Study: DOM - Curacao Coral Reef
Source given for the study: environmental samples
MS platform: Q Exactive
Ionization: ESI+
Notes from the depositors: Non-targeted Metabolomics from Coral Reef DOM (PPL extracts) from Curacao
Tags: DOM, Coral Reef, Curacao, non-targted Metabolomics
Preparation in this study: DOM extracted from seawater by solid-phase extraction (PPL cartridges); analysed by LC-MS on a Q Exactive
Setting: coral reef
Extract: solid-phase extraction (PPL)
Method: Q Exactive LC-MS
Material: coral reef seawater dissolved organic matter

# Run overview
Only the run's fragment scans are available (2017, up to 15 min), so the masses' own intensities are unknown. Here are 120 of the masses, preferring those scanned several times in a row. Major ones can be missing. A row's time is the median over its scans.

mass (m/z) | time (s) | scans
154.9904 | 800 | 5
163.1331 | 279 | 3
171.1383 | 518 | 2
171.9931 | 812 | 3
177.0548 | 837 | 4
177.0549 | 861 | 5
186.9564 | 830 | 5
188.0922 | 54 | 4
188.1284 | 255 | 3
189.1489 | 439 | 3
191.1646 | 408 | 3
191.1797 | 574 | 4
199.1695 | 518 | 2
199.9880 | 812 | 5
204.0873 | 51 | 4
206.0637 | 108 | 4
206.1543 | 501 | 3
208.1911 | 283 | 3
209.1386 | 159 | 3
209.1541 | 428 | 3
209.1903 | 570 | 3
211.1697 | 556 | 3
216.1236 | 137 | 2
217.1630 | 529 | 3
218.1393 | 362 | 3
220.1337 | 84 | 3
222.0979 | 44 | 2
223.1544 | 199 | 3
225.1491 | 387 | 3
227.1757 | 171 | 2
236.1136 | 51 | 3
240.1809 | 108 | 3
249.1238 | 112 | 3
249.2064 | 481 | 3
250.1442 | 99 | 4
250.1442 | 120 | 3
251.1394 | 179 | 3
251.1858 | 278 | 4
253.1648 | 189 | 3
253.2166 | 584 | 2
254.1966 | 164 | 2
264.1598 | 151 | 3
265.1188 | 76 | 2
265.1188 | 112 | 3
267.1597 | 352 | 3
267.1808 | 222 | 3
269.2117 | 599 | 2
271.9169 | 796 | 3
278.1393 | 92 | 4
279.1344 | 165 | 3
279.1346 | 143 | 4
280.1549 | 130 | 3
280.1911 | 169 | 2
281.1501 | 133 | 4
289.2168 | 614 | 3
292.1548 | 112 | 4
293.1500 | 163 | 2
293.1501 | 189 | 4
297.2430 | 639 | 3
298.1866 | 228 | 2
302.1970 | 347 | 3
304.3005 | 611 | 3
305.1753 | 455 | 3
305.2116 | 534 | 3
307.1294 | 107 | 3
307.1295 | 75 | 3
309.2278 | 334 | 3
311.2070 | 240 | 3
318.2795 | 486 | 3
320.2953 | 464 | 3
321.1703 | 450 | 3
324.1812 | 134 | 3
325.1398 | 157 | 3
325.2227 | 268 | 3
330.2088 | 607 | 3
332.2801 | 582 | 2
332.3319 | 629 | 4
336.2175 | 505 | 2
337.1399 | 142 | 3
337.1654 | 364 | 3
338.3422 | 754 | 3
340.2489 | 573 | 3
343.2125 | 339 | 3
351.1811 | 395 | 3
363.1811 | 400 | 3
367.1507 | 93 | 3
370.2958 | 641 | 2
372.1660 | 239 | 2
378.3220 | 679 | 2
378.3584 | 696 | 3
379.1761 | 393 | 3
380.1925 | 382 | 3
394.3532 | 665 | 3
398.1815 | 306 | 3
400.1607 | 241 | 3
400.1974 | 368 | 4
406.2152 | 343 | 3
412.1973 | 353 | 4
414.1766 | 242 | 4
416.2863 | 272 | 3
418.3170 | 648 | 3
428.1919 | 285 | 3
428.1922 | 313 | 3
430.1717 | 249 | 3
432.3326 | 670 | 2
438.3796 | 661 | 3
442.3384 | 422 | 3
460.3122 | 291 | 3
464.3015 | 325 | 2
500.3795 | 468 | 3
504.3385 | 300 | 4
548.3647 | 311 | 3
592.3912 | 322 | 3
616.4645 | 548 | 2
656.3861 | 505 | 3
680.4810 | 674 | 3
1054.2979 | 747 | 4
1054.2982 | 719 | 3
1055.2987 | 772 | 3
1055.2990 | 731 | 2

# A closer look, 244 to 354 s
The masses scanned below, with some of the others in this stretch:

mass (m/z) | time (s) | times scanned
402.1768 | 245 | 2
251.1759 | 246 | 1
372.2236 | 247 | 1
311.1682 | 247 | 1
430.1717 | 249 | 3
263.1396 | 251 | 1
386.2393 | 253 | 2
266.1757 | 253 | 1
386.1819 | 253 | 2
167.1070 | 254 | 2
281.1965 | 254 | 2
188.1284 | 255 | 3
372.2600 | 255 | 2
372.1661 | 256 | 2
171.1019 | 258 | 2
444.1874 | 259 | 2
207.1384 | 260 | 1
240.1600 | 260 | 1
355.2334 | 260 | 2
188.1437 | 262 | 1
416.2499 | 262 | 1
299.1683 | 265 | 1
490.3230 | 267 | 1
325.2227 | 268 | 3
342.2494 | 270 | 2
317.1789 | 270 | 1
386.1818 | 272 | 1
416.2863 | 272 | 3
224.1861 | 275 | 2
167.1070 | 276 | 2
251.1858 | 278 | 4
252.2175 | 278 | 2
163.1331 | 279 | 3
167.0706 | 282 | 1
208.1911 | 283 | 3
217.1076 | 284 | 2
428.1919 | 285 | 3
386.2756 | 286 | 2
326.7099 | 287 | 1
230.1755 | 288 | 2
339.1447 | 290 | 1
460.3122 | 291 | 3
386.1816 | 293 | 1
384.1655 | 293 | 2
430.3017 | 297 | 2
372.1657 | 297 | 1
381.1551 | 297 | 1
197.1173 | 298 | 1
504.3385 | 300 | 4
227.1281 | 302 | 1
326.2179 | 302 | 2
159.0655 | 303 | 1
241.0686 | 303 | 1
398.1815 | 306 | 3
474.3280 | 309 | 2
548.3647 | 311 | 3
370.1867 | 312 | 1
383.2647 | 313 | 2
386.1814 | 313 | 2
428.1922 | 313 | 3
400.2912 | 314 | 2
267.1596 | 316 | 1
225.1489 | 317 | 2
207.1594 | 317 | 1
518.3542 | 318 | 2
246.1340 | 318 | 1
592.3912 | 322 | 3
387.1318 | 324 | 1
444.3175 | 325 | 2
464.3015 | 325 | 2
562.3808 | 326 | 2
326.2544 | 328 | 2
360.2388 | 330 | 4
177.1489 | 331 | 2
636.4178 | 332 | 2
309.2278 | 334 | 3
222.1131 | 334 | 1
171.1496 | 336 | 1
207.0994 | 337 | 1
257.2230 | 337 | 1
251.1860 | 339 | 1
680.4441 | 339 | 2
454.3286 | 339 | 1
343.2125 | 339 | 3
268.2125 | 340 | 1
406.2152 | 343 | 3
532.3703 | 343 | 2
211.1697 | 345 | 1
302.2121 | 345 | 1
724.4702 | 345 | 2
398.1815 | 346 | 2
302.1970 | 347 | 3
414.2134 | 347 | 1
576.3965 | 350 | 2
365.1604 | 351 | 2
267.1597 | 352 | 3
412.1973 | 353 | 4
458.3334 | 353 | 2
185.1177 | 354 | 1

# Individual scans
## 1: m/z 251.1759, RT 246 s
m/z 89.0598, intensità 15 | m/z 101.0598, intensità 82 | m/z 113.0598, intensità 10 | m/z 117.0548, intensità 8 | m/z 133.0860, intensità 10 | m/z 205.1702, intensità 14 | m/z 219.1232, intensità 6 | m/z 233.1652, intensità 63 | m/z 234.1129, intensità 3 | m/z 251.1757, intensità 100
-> Likely formula C14H22N2O2 ([M+H]+, ion C14H23N2O2+). (p = 0.72).
Fragment ions: 101.0598: C5H9O2+; 113.0598: C6H9O2+; 205.1702: C13H21N2+ (CH2O2 lost); 233.1652: C14H21N2O+ (H2O lost); 251.1757: C14H23N2O2+ (precursor)
Ranked candidates for C14H22N2O2 [M+H]+: CC(C)(Cc1ncc(C2CCCCC2)[nH]1)C(=O)O 0.28; not listed 0.72

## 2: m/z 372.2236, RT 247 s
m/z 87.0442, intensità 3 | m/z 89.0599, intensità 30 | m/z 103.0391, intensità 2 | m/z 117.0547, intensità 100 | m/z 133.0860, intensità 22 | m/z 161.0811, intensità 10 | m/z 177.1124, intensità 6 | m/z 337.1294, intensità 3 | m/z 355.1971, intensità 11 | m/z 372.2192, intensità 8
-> [M+NH4]+ of C15H30O9, probably COC(=O)COCCOCCOCCOCCOCCOCCO. (p = 0.73).
Fragment ions: 89.0599: C4H9O2+ (piece *CCOCCO); 117.0547: C5H9O3+; 133.0860: C6H13O3+ (piece *CCOCCOCCO); 161.0811: C7H13O4+; 177.1124: C8H17O4+ (piece *CCOCCOCCOCCO); 355.1971: C15H31O9+ (NH3 lost); 372.2192: C15H34NO9+ (precursor)
Ranked candidates for C15H30O9 [M+NH4]+: COC(=O)COCCOCCOCCOCCOCCOCCO 0.73; O=C(O)CCOCCOCCOCCOCCOCCOCCO 0.05; not listed 0.22

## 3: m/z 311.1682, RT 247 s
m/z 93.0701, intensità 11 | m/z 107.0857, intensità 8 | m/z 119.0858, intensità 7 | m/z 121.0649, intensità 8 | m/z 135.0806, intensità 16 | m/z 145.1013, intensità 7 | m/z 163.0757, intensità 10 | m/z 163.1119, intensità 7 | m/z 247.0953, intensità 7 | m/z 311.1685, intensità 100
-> Candidate ion formulas, none certain: C17H27O3S+, score 0.57. Under C17H27O3S+: fragments: 163.1119 C11H15O+, 163.0757 C10H11O2+, 145.1013 C11H13+, 135.0806 C9H11O+, 121.0649 C8H9O+, 119.0858 C9H11+, 107.0857 C8H11+, 93.0701 C7H9+.

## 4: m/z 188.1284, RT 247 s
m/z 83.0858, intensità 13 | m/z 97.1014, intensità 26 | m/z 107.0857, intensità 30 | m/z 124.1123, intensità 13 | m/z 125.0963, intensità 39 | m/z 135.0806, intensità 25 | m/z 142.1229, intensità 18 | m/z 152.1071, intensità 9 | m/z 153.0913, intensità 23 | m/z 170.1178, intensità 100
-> [M+H]+ of C9H17NO3; best candidate, uncertain: 9-amino-9-oxononanoic acid, NC(=O)CCCCCCCC(=O)O. (p = 0.53).
Fragment ions: 83.0858: C6H11+; 97.1014: C7H13+ (C2H5NO3 lost); 107.0857: C8H11+; 124.1123: C8H14N+ (CH2O2 + H2O lost); 125.0963: C8H13O+ (CH5NO2 lost); 135.0806: C9H11O+ (2 H2O + NH3 lost); 142.1229: C8H16NO+ (CH2O2 lost); 152.1071: C9H14NO+ (2 H2O lost); 153.0913: C9H13O2+ (H2O + NH3 lost); 170.1178: C9H16NO2+ (H2O lost)
Ranked candidates for C9H17NO3 [M+H]+: 9-amino-9-oxononanoic acid, NC(=O)CCCCCCCC(=O)O 0.53; 8-amino-7-oxononanoic acid, CC(N)C(=O)CCCCCC(=O)O 0.07; 8-amino-2-methyl-8-oxooctanoic acid, CC(CCCCCC(N)=O)C(=O)O 0.05; not listed 0.35

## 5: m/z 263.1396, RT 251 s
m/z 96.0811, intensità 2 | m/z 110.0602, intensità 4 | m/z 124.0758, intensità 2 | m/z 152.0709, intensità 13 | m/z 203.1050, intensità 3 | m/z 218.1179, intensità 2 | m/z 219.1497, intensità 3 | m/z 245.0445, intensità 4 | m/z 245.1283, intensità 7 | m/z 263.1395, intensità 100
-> Likely formula C14H18N2O3 ([M+H]+, ion C14H19N2O3+). A better scan would help confirm this. (p = 0.73).
Fragment ions: 96.0811: C6H10N+; 110.0602: C6H8NO+; 124.0758: C7H10NO+; 152.0709: C8H10NO2+; 218.1179: C13H16NO2+ (CH3NO lost); 219.1497: C13H19N2O+ (CO2 lost); 245.1283: C14H17N2O2+ (H2O lost); 263.1395: C14H19N2O3+ (precursor)

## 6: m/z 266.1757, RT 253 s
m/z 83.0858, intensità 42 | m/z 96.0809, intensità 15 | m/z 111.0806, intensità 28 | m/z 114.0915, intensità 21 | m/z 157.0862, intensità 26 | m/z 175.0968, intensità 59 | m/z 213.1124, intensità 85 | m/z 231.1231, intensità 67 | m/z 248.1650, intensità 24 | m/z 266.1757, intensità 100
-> Tentative composition C15H24NO3+.

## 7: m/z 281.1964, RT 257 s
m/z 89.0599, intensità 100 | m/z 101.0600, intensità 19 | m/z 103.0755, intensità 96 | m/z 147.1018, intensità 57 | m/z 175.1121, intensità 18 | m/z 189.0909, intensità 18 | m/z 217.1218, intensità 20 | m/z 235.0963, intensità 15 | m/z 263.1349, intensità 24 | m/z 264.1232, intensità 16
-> By mass alone: 147.1018 C7H15O3+, 103.0755 C5H11O2+, 89.0599 C4H9O2+. Candidate ion formulas, none certain: C13H29O6+, score 0.39.

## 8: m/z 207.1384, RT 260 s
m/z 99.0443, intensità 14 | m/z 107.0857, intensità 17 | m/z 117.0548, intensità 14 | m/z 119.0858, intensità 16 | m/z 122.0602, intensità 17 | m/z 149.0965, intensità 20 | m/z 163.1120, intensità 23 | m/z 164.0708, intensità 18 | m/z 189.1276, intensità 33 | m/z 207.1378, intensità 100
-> Likely formula C13H18O2 ([M+H]+, ion C13H19O2+). (p = 0.74).
Fragment ions: 99.0443: C5H7O2+; 107.0857: C8H11+; 119.0858: C9H11+ (C4H8O2 lost); 149.0965: C10H13O+ (C3H6O lost); 163.1120: C11H15O+ (C2H4O lost); 189.1276: C13H17O+ (H2O lost); 207.1378: C13H19O2+ (precursor)

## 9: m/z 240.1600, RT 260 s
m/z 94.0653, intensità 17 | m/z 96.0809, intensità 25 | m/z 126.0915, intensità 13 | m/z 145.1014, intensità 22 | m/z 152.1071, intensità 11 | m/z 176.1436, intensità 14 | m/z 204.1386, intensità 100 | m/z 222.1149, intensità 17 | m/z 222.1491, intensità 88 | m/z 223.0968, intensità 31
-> Likely formula C13H21NO3 ([M+H]+, ion C13H22NO3+). (p = 0.71).
Fragment ions: 94.0653: C6H8N+; 96.0809: C6H10N+; 126.0915: C7H12NO+; 145.1014: C11H13+; 152.1071: C9H14NO+ (C4H8O2 lost); 176.1436: C12H18N+ (CH2O2 + H2O lost); 204.1386: C13H18NO+ (2 H2O lost); 222.1491: C13H20NO2+ (H2O lost)

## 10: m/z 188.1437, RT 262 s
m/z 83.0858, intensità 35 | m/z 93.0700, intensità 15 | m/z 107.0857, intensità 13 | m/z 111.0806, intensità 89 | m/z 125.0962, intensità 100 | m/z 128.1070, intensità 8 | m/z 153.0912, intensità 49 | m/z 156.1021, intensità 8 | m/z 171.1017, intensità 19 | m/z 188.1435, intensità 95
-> By mass alone: 107.0857 C8H11+, 93.0700 C7H9+, 83.0858 C6H11+.

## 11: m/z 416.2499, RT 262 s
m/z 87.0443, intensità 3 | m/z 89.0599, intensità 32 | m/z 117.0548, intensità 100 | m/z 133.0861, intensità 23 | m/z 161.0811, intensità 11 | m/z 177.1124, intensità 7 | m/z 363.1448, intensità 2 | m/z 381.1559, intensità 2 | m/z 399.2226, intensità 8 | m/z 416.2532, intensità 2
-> [M+NH4]+ of C17H34O10; a weak lead is COC(=O)COCCOCCOCCOCCOCCOCCOCCO or something close to it. (p = 0.52).
Fragment ions: 89.0599: C4H9O2+; 117.0548: C5H9O3+; 133.0861: C6H13O3+; 161.0811: C7H13O4+; 177.1124: C8H17O4+; 399.2226: C17H35O10+ (NH3 lost); 416.2532: C17H38NO10+ (precursor)
Ranked candidates for C17H34O10 [M+NH4]+: COC(=O)COCCOCCOCCOCCOCCOCCOCCO 0.38; not listed 0.62

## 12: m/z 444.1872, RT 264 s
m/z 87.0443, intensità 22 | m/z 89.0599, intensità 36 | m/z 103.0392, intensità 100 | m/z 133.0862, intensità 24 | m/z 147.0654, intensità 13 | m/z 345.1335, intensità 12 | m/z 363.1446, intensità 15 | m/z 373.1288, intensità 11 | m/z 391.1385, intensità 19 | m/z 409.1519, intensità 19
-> [M+NH4]+ of C20H26O10; a weak lead is yadanziolide A, CC1=CC(=O)C(O)C2(C)C1CC1OC(=O)C(O)C3(O)C4(CO)OCC13C2C(O)C4O or something close to it. (p = 0.54).
Fragment ions: 87.0443: C4H7O2+; 89.0599: C4H9O2+; 103.0392: C4H7O3+; 133.0862: C6H13O3+; 147.0654: C6H11O4+; 345.1335: C19H21O6+; 363.1446: C19H23O7+; 373.1288: C20H21O7+; 391.1385: C20H23O8+ (2 H2O + NH3 lost)
Ranked candidates for C20H26O10 [M+NH4]+: yadanziolide A, CC1=CC(=O)C(O)C2(C)C1CC1OC(=O)C(O)C3(O)C4(CO)OCC13C2C(O)C4O 0.14; not listed 0.86

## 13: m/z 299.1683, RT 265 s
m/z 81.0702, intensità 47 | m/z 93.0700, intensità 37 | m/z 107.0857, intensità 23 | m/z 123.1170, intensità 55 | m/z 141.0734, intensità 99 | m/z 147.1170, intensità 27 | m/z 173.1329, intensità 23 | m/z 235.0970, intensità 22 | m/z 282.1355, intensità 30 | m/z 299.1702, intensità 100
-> By mass alone: 147.1170 C11H15+, 123.1170 C9H15+, 107.0857 C8H11+, 93.0700 C7H9+, 81.0702 C6H9+. Candidate ion formulas, none certain: C16H27O3S+, score 0.37.

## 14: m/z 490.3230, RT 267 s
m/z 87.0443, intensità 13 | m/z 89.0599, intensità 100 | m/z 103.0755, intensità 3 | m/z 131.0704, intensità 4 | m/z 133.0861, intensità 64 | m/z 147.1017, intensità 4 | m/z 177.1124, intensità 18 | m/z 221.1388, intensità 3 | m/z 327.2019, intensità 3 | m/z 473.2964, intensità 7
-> [M+NH4]+ of C21H44O11, probably COCCOCCOCCOCCOCCOCCOCCOCCOCCOCCO. (p = 0.73). Likely class: Organooxygen compounds.
Fragment ions: 87.0443: C4H7O2+; 89.0599: C4H9O2+; 133.0861: C6H13O3+; 147.1017: C7H15O3+ (piece *CCOCCOCCOC); 177.1124: C8H17O4+; 473.2964: C21H45O11+ (NH3 lost)
Ranked candidates for C21H44O11 [M+NH4]+: COCCOCCOCCOCCOCCOCCOCCOCCOCCOCCO 0.73; not listed 0.27

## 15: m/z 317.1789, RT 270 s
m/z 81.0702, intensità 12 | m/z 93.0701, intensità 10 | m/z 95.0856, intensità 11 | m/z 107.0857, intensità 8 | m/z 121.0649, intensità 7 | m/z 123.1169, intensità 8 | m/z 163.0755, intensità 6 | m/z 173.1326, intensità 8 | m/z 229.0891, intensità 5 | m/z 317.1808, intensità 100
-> Candidate ion formulas, none certain: C16H29O4S+, score 0.52. Top candidate: [M+H]+ of C16H28O4S. Under C16H29O4S+: fragment formulas: 229.0891 C11H17O3S+, 173.1326 C13H17+, 163.0755 C10H11O2+, 123.1169 C9H15+, 121.0649 C8H9O+, 107.0857 C8H11+, 95.0856 C7H11+, 93.0701 C7H9+, 81.0702 C6H9+.

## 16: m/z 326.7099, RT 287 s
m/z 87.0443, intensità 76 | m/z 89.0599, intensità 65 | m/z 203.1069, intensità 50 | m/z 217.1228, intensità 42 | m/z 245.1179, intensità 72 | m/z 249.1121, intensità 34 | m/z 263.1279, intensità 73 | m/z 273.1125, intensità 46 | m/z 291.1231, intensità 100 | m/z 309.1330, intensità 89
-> By mass alone: 89.0599 C4H9O2+, 87.0443 C4H7O2+.

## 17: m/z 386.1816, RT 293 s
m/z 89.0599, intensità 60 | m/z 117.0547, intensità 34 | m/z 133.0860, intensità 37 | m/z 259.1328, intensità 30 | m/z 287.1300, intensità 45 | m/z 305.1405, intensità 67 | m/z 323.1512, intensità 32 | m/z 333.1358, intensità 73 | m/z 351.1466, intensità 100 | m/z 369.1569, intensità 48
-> Ion formula C18H28NO8+; adduct and structure open. A better scan would help confirm this.

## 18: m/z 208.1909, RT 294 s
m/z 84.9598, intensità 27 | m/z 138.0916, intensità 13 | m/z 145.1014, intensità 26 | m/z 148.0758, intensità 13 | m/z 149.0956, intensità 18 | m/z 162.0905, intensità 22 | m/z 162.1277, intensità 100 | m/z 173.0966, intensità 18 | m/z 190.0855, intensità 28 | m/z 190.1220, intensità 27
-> Tentative composition C10H26NO3+. The call may need more than this one scan.

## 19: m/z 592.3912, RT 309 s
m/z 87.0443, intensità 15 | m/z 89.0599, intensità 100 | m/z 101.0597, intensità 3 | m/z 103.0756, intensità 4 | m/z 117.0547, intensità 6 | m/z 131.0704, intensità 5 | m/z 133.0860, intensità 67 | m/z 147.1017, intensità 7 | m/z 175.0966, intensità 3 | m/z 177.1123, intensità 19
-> Likely formula C26H54O13 ([M+NH4]+, ion C26H58NO13+). (p = 0.76). Likely class: Organooxygen compounds.
Fragment ions: 87.0443: C4H7O2+; 89.0599: C4H9O2+; 103.0756: C5H11O2+; 117.0547: C5H9O3+; 131.0704: C6H11O3+; 133.0860: C6H13O3+; 147.1017: C7H15O3+; 177.1123: C8H17O4+
Ranked candidates for C26H54O13 [M+NH4]+: CCOCCOCCOCCOCCOCCOCCOCCOCCOCCOCCOCCOCCO 0.43; OCCOCCOCCOCCOCCOCCCCOCCOCCOCCOCCOCCOCCO 0.05; not listed 0.52

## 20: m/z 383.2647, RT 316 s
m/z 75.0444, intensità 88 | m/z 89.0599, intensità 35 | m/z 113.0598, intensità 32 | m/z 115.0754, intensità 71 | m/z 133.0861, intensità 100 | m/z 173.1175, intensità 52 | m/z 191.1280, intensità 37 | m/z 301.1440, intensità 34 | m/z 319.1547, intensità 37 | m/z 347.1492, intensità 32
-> Likely formula C18H38O8 ([M+H]+, ion C18H39O8+). (p = 0.87).
Fragment ions: 75.0444: C3H7O2+; 89.0599: C4H9O2+; 113.0598: C6H9O2+; 115.0754: C6H11O2+; 133.0861: C6H13O3+; 173.1175: C9H17O3+; 191.1280: C9H19O4+

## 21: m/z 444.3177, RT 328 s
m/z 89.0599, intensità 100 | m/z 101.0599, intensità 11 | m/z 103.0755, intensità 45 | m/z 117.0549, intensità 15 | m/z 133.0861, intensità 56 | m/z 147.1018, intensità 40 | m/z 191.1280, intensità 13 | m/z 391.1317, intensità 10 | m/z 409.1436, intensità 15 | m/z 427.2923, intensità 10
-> Likely formula C20H42O9 ([M+NH4]+, ion C20H46NO9+). (p = 0.88).
Fragment ions: 89.0599: C4H9O2+; 101.0599: C5H9O2+; 103.0755: C5H11O2+; 117.0549: C5H9O3+; 133.0861: C6H13O3+; 147.1018: C7H15O3+; 191.1280: C9H19O4+

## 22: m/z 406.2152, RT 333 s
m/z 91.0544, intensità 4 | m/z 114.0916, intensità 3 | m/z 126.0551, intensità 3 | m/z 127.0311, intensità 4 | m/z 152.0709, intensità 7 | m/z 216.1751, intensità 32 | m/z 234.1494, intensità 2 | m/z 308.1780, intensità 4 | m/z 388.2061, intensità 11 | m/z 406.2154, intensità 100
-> [M+H]+ of C23H32ClNO3; a weak lead is halichlorine, CC1C=CC(O)C=C(Cl)CCOC(=O)C2=CCC3CCCC4(CCCC14)N3C2 or something close to it. (p = 0.51).
Fragment ions: 91.0544: C7H7+; 114.0916: C6H12NO+; 126.0551: C6H8NO2+; 127.0311: C7H8Cl+; 152.0709: C8H10NO2+; 216.1751: C15H22N+; 234.1494: C14H20NO2+; 308.1780: C18H27ClNO+ (C5H6O2 lost); 406.2154: C23H33ClNO3+ (precursor)
Ranked candidates for C23H32ClNO3 [M+H]+: halichlorine, CC1C=CC(O)C=C(Cl)CCOC(=O)C2=CCC3CCCC4(CCCC14)N3C2 0.27; not listed 0.73

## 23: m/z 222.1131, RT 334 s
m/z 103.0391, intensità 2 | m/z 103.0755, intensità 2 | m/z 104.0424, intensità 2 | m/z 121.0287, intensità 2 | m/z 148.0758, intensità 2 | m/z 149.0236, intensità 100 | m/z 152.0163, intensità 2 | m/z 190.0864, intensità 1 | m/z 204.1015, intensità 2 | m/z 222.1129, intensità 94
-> Ion formula C12H16NO3+; adduct and structure open. A better scan would help confirm this. (p = 0.96).
Fragment ions: 149.0236: C8H5O3+ (C4H11N lost); 222.1129: C12H16NO3+ (precursor)

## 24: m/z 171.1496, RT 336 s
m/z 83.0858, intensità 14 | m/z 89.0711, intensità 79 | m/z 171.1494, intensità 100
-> Likely formula C9H18N2O ([M+H]+, ion C9H19N2O+). (p = 0.93).
Fragment ions: 83.0858: C6H11+ (C3H8N2O lost); 89.0711: C3H9N2O+ (C6H10 lost); 171.1494: C9H19N2O+ (precursor)
Ranked candidates for C9H18N2O [M+H]+: 2-amino-N-cyclohexylpropanamide, CC(N)C(=O)NC1CCCCC1 0.08; 2-(methylamino)-N-(1-methylcyclopentyl)acetamide, CNCC(=O)NC1(C)CCCC1 0.04; 1-Cyclohexyl-3-ethylurea, CCNC(=O)NC1CCCCC1 0.04; not listed 0.84

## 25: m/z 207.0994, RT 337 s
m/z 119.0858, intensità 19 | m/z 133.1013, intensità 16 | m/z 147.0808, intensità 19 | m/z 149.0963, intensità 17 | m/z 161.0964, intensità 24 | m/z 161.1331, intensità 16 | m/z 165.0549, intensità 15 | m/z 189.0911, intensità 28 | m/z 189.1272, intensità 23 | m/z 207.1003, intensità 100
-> Likely formula C10H16O3 ([M+Na]+, ion C10H16NaO3+). Another ion of the same compound would help confirm this. (p = 0.88).
Fragment ions: 119.0858: C9H11+; 133.1013: C10H13+; 147.0808: C10H11O+; 149.0963: C10H13O+; 207.1003: C10H16NaO3+ (precursor)

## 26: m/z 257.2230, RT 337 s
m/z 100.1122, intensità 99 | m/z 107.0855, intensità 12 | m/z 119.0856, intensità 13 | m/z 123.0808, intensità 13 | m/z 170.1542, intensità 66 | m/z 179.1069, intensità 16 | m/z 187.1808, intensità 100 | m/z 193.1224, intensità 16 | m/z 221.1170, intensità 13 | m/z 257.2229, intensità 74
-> Likely formula C14H28N2O2 ([M+H]+, ion C14H29N2O2+). (p = 0.98).
Fragment ions: 100.1122: C6H14N+; 107.0855: C8H11+; 119.0856: C9H11+; 123.0808: C8H11O+; 170.1542: C10H20NO+ (C4H9NO lost); 187.1808: C10H23N2O+ (C4H6O lost); 257.2229: C14H29N2O2+ (precursor)
Ranked candidates for C14H28N2O2 [M+H]+: N-[6-(butanoylamino)hexyl]butanamide, CCCC(=O)NCCCCCCNC(=O)CCC 0.18; not listed 0.82

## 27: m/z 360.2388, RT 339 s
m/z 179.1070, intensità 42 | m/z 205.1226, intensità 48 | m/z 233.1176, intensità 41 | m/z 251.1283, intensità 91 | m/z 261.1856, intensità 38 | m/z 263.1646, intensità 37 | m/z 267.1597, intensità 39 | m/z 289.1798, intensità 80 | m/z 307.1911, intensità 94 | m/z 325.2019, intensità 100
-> Likely formula C18H30O6 ([M+NH4]+, ion C18H34NO6+). (p = 0.87).
Fragment ions: 179.1070: C11H15O2+; 261.1856: C17H25O2+; 263.1646: C16H23O3+; 267.1597: C15H23O4+; 289.1798: C18H25O3+; 307.1911: C18H27O4+ (2 H2O + NH3 lost); 325.2019: C18H29O5+ (H2O + NH3 lost)

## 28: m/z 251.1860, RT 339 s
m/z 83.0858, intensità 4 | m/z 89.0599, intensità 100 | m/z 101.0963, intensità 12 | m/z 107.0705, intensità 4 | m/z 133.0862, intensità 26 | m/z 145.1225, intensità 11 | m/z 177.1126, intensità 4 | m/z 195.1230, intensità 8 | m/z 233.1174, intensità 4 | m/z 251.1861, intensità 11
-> Level 2: Tetraethyleneglycol monobutyl ether | C12H26O5 | [M+H]+ | CCCCOCCOCCOCCOCCO.
Fragment ions: 83.0858: C6H11+; 89.0599: C4H9O2+ (piece *CCOCCO); 101.0963: C6H13O+ (piece *CCOCCCC); 107.0705: C4H11O3+ (piece *OCCOCCO); 133.0862: C6H13O3+ (piece *CCOCCOCCO); 145.1225: C8H17O2+ (piece *CCOCCOCCCC); 177.1126: C8H17O4+ (piece *CCOCCOCCOCCO); 195.1230: C8H19O5+ (piece *OCCOCCOCCOCCO); 251.1861: C12H27O5+ (precursor)

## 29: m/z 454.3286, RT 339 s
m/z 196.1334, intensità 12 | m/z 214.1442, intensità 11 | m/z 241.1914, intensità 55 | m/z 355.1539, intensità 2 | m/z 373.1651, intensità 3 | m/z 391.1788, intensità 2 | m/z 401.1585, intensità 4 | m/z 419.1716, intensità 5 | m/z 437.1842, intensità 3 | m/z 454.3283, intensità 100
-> Candidate ion formulas, none certain: C24H44N3O5+, score 0.22.

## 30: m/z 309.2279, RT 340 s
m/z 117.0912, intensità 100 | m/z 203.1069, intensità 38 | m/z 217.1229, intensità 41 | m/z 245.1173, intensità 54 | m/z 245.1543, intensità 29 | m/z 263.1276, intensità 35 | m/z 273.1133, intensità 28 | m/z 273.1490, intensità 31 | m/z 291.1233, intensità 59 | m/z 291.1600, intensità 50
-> Likely formula C15H32O6 ([M+H]+, ion C15H33O6+). Some main peaks are unassigned, so the spectrum may be mixed.

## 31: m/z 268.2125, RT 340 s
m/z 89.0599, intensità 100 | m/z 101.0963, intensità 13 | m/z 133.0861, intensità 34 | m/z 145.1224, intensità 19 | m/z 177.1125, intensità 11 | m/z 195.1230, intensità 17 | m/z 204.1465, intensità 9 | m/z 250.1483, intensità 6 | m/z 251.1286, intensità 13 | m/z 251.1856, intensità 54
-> Appears at about the same time as scan 28, and together they fit one molecule, C12H26O5, as [M+H]+ there and [M+NH4]+ here. [M+NH4]+ of C12H26O5, probably Tetraethyleneglycol monobutyl ether, CCCCOCCOCCOCCOCCO. (p = 0.89).
Fragment ions: 89.0599: C4H9O2+ (piece *CCOCCO); 101.0963: C6H13O+ (piece *CCOCCCC); 133.0861: C6H13O3+ (piece *CCOCCOCCO); 145.1224: C8H17O2+ (piece *CCOCCOCCCC); 195.1230: C8H19O5+ (piece *OCCOCCOCCOCCO); 251.1856: C12H27O5+ (NH3 lost)
Ranked candidates for C12H26O5 [M+NH4]+: Tetraethyleneglycol monobutyl ether, CCCCOCCOCCOCCOCCO 0.89; not listed 0.11

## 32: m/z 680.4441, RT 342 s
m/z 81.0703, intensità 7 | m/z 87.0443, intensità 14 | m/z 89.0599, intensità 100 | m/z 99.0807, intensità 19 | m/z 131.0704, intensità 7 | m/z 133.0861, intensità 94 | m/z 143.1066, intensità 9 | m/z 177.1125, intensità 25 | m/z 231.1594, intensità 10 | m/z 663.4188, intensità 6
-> [M+NH4]+ of C30H62O15; a weak lead is OCCOCCOCCOCCOCCOCCOCCCCOCCOCCOCCOCCOCCOCCOCCO or something close to it. (p = 0.52). Likely class: Organooxygen compounds.
Fragment ions: 81.0703: C6H9+; 87.0443: C4H7O2+; 89.0599: C4H9O2+; 99.0807: C6H11O+; 131.0704: C6H11O3+; 133.0861: C6H13O3+; 143.1066: C8H15O2+; 177.1125: C8H17O4+; 231.1594: C12H23O4+; 663.4188: C30H63O15+ (NH3 lost)

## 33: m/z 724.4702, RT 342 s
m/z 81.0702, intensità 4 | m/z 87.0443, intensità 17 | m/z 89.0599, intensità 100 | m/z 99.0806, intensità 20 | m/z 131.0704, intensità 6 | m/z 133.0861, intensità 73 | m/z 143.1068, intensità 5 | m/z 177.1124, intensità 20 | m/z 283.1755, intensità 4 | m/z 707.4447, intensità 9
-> Likely formula C32H66O16 ([M+NH4]+, ion C32H70NO16+). (p = 0.80).
Fragment ions: 81.0702: C6H9+; 87.0443: C4H7O2+; 89.0599: C4H9O2+; 99.0806: C6H11O+; 131.0704: C6H11O3+; 133.0861: C6H13O3+; 143.1068: C8H15O2+; 177.1124: C8H17O4+; 283.1755: C12H27O7+; 707.4447: C32H67O16+ (NH3 lost)

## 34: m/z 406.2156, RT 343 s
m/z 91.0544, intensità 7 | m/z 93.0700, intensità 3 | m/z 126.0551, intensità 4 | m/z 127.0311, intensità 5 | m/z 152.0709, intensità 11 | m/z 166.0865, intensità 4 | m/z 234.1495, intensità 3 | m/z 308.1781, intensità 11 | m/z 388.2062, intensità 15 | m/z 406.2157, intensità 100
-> Tentative composition C23H33ClNO3+. (p = 0.82).
Fragment ions: 91.0544: C7H7+; 93.0700: C7H9+; 126.0551: C6H8NO2+; 127.0311: C7H8Cl+; 152.0709: C8H10NO2+; 166.0865: C9H12NO2+; 234.1495: C14H20NO2+; 308.1781: C18H27ClNO+ (C5H6O2 lost); 406.2157: C23H33ClNO3+ (precursor)

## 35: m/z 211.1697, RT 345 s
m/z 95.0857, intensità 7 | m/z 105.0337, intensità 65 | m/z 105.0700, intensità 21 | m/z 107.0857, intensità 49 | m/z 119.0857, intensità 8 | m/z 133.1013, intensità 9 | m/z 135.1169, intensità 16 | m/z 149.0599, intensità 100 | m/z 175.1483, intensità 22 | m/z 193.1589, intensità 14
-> Likely formula C13H22O2 ([M+H]+, ion C13H23O2+).

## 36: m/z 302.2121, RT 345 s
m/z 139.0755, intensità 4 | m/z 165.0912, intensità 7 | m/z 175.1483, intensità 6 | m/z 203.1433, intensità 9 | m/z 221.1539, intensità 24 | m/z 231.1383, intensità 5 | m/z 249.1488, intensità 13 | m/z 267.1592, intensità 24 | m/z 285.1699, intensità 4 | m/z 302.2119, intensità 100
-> Unknown.

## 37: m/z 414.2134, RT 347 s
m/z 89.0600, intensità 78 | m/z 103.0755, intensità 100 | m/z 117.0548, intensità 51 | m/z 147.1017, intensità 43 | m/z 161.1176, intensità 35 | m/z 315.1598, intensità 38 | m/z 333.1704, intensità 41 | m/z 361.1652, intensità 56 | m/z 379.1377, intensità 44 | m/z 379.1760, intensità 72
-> Tentative composition C20H32NO8+. (p = 0.76).
Fragment ions: 89.0600: C4H9O2+; 103.0755: C5H11O2+; 117.0548: C5H9O3+; 147.1017: C7H15O3+; 161.1176: C8H17O3+; 315.1598: C19H23O4+; 333.1704: C19H25O5+; 361.1652: C20H25O6+ (2 H2O + NH3 lost); 379.1760: C20H27O7+ (H2O + NH3 lost)

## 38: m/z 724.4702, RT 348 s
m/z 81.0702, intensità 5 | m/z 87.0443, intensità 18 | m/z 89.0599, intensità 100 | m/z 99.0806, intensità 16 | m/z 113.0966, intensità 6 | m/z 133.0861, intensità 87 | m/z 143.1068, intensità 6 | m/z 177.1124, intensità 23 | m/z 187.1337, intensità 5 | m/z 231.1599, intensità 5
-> Tentative composition C32H70NO16+. (p = 0.59).
Fragment ions: 81.0702: C6H9+; 87.0443: C4H7O2+; 89.0599: C4H9O2+; 99.0806: C6H11O+; 113.0966: C7H13O+; 133.0861: C6H13O3+; 143.1068: C8H15O2+; 177.1124: C8H17O4+; 187.1337: C10H19O3+; 231.1599: C12H23O4+
Ranked candidates for C32H66O16 [M+NH4]+: OCCOCCOCCOCCOCCOCCOCCOCCCCOCCOCCOCCOCCOCCOCCOCCO (in silico) 0.11; CCOCCOCCOCCOCCOCCOCCOCCOCCOCCOCCOCCOCCOCCOCCOCCO 0.04; not listed 0.85

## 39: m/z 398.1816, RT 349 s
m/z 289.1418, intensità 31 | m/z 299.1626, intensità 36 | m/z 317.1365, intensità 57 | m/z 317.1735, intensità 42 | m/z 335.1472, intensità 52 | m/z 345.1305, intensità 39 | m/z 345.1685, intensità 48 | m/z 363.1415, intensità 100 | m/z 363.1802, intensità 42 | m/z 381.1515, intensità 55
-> Ion formula C19H28NO8+; adduct and structure open. A better scan would help confirm this.

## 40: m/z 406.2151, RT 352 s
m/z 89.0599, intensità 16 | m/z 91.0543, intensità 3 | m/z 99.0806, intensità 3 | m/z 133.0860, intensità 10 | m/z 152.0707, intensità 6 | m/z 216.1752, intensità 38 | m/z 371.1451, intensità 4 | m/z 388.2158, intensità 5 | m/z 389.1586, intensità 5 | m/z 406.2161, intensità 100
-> Tentative composition C23H33ClNO3+. A better scan would help confirm this. (p = 0.71).
Fragment ions: 91.0543: C7H7+; 99.0806: C6H11O+; 152.0707: C8H10NO2+; 216.1752: C15H22N+; 406.2161: C23H33ClNO3+ (precursor)
Ranked candidates for C23H32ClNO3 [M+H]+: halichlorine, CC1C=CC(O)C=C(Cl)CCOC(=O)C2=CCC3CCCC4(CCCC14)N3C2 0.28; not listed 0.72

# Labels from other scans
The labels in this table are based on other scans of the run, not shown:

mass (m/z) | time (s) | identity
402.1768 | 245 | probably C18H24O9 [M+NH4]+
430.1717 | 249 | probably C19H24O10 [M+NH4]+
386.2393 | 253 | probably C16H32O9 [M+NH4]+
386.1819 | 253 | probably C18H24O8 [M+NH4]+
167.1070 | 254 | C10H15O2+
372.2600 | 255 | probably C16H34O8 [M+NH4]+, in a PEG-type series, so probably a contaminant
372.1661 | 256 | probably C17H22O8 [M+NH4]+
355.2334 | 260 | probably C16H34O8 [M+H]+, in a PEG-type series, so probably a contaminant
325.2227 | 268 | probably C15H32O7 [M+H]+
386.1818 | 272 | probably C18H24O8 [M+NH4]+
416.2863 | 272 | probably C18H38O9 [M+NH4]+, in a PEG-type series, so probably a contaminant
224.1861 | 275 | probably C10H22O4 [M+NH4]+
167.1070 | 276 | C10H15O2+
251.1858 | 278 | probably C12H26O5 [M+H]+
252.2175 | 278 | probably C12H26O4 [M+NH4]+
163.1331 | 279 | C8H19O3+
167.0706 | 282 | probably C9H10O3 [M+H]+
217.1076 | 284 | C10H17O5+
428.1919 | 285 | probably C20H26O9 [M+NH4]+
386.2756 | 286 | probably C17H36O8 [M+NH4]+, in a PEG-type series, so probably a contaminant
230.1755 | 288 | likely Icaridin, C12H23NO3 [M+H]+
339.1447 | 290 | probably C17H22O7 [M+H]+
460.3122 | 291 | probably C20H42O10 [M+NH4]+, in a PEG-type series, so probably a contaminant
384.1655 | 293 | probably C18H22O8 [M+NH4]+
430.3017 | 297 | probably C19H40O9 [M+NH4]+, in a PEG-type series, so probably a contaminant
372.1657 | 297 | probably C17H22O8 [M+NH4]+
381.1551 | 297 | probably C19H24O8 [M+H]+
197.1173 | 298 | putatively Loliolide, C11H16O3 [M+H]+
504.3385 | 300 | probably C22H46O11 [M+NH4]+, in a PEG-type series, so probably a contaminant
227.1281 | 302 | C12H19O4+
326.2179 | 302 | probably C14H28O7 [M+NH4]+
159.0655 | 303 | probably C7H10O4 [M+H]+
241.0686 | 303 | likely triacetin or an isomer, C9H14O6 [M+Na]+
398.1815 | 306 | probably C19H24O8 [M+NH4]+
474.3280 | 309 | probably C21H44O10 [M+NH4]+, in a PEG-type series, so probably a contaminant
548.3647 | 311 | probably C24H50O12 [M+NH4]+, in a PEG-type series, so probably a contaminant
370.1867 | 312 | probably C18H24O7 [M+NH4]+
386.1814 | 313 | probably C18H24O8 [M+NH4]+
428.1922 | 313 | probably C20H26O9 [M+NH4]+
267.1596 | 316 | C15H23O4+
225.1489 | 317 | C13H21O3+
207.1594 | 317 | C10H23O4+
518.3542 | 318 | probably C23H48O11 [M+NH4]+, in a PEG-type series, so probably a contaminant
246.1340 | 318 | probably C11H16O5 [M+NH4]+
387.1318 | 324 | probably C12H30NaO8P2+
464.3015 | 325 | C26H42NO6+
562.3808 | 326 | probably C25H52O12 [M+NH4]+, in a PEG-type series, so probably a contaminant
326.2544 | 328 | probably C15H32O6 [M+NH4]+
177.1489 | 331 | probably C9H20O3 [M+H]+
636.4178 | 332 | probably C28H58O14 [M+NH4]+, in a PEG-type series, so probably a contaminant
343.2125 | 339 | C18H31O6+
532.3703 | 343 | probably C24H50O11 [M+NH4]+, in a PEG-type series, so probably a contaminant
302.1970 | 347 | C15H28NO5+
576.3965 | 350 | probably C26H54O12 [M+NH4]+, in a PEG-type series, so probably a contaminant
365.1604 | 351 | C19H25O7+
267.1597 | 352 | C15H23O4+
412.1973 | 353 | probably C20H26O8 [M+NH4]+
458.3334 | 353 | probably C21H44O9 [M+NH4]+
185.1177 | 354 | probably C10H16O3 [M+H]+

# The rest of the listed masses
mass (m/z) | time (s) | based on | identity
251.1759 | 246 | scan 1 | probably C14H22N2O2 [M+H]+
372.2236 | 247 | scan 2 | likely COC(=O)COCCOCCOCCOCCOCCOCCO, C15H30O9 [M+NH4]+, usually a lab contaminant
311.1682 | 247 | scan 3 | unknown
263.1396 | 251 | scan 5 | probably C14H18N2O3 [M+H]+
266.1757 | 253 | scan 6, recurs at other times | tentatively C15H24NO3+ (perhaps background, or a peak's tail)
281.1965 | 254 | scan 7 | unknown
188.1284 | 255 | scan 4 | tentatively 9-amino-9-oxononanoic acid, C9H17NO3 [M+H]+
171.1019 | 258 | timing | probably [M+H-NH3]+ of the molecule that gives 188.1284 (tentatively 9-amino-9-oxononanoic acid)
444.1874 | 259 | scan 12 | tentatively yadanziolide A or an isomer, C20H26O10 [M+NH4]+
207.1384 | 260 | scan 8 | probably C13H18O2 [M+H]+
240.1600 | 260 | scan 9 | probably C13H21NO3 [M+H]+
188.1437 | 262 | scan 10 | unknown
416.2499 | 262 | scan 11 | tentatively COC(=O)COCCOCCOCCOCCOCCOCCOCCO or an isomer, C17H34O10 [M+NH4]+, usually a lab contaminant
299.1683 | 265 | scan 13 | unknown
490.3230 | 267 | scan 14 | likely COCCOCCOCCOCCOCCOCCOCCOCCOCCOCCO, C21H44O11 [M+NH4]+, usually a lab contaminant
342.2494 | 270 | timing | probably [M+NH4]+ of the molecule that gives 325.2227 (C15H32O7)
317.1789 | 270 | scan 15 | unknown
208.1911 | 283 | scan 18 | tentatively C10H26NO3+
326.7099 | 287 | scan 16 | unknown
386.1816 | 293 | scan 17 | probably C18H28NO8+
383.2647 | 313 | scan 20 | probably C18H38O8 [M+H]+
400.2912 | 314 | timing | probably [M+NH4]+ of the molecule that gives 383.2647 (C18H38O8)
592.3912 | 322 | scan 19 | probably C26H54O13 [M+NH4]+, in a PEG-type series, so probably a contaminant
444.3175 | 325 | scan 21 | probably C20H42O9 [M+NH4]+, in a PEG-type series, so probably a contaminant
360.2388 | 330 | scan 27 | probably C18H30O6 [M+NH4]+
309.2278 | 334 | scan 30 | probably C15H32O6 [M+H]+ (the spectrum may be mixed)
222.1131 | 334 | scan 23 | probably C12H16NO3+
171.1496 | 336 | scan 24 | probably C9H18N2O [M+H]+
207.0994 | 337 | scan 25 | probably C10H16O3 [M+Na]+
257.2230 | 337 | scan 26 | probably C14H28N2O2 [M+H]+
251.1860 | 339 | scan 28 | putatively Tetraethyleneglycol monobutyl ether, C12H26O5 [M+H]+, usually a lab contaminant
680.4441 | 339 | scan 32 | tentatively OCCOCCOCCOCCOCCOCCOCCCCOCCOCCOCCOCCOCCOCCOCCO or an isomer, C30H62O15 [M+NH4]+, usually a lab contaminant
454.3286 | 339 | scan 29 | unknown
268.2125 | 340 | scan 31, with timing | probably [M+NH4]+ of the molecule that gives 251.1860 (putatively Tetraethyleneglycol monobutyl ether), usually a lab contaminant
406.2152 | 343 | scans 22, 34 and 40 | tentatively halichlorine or an isomer, C23H32ClNO3 [M+H]+
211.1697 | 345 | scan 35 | probably C13H22O2 [M+H]+
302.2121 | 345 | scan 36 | unknown
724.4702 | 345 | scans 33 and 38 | probably C32H66O16 [M+NH4]+, in a PEG-type series, so probably a contaminant
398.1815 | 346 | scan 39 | probably C19H28NO8+
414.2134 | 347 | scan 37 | tentatively C20H32NO8+

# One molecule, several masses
- At 255 s, 2 masses probably come from one molecule, tentatively 9-amino-9-oxononanoic acid (C9H17NO3): 188.1284 [M+H]+ and 171.1019 [M+H-NH3]+.
- At 268 s, 2 masses probably come from one molecule, C15H32O7: 325.2227 [M+H]+ and 342.2494 [M+NH4]+.
- At 313 s, 2 masses probably come from one molecule, C18H38O8: 383.2647 [M+H]+ and 400.2912 [M+NH4]+.
- At 339 s, 2 masses probably come from one molecule, putatively Tetraethyleneglycol monobutyl ether (C12H26O5), usually a lab contaminant: 251.1860 [M+H]+ and 268.2125 [M+NH4]+.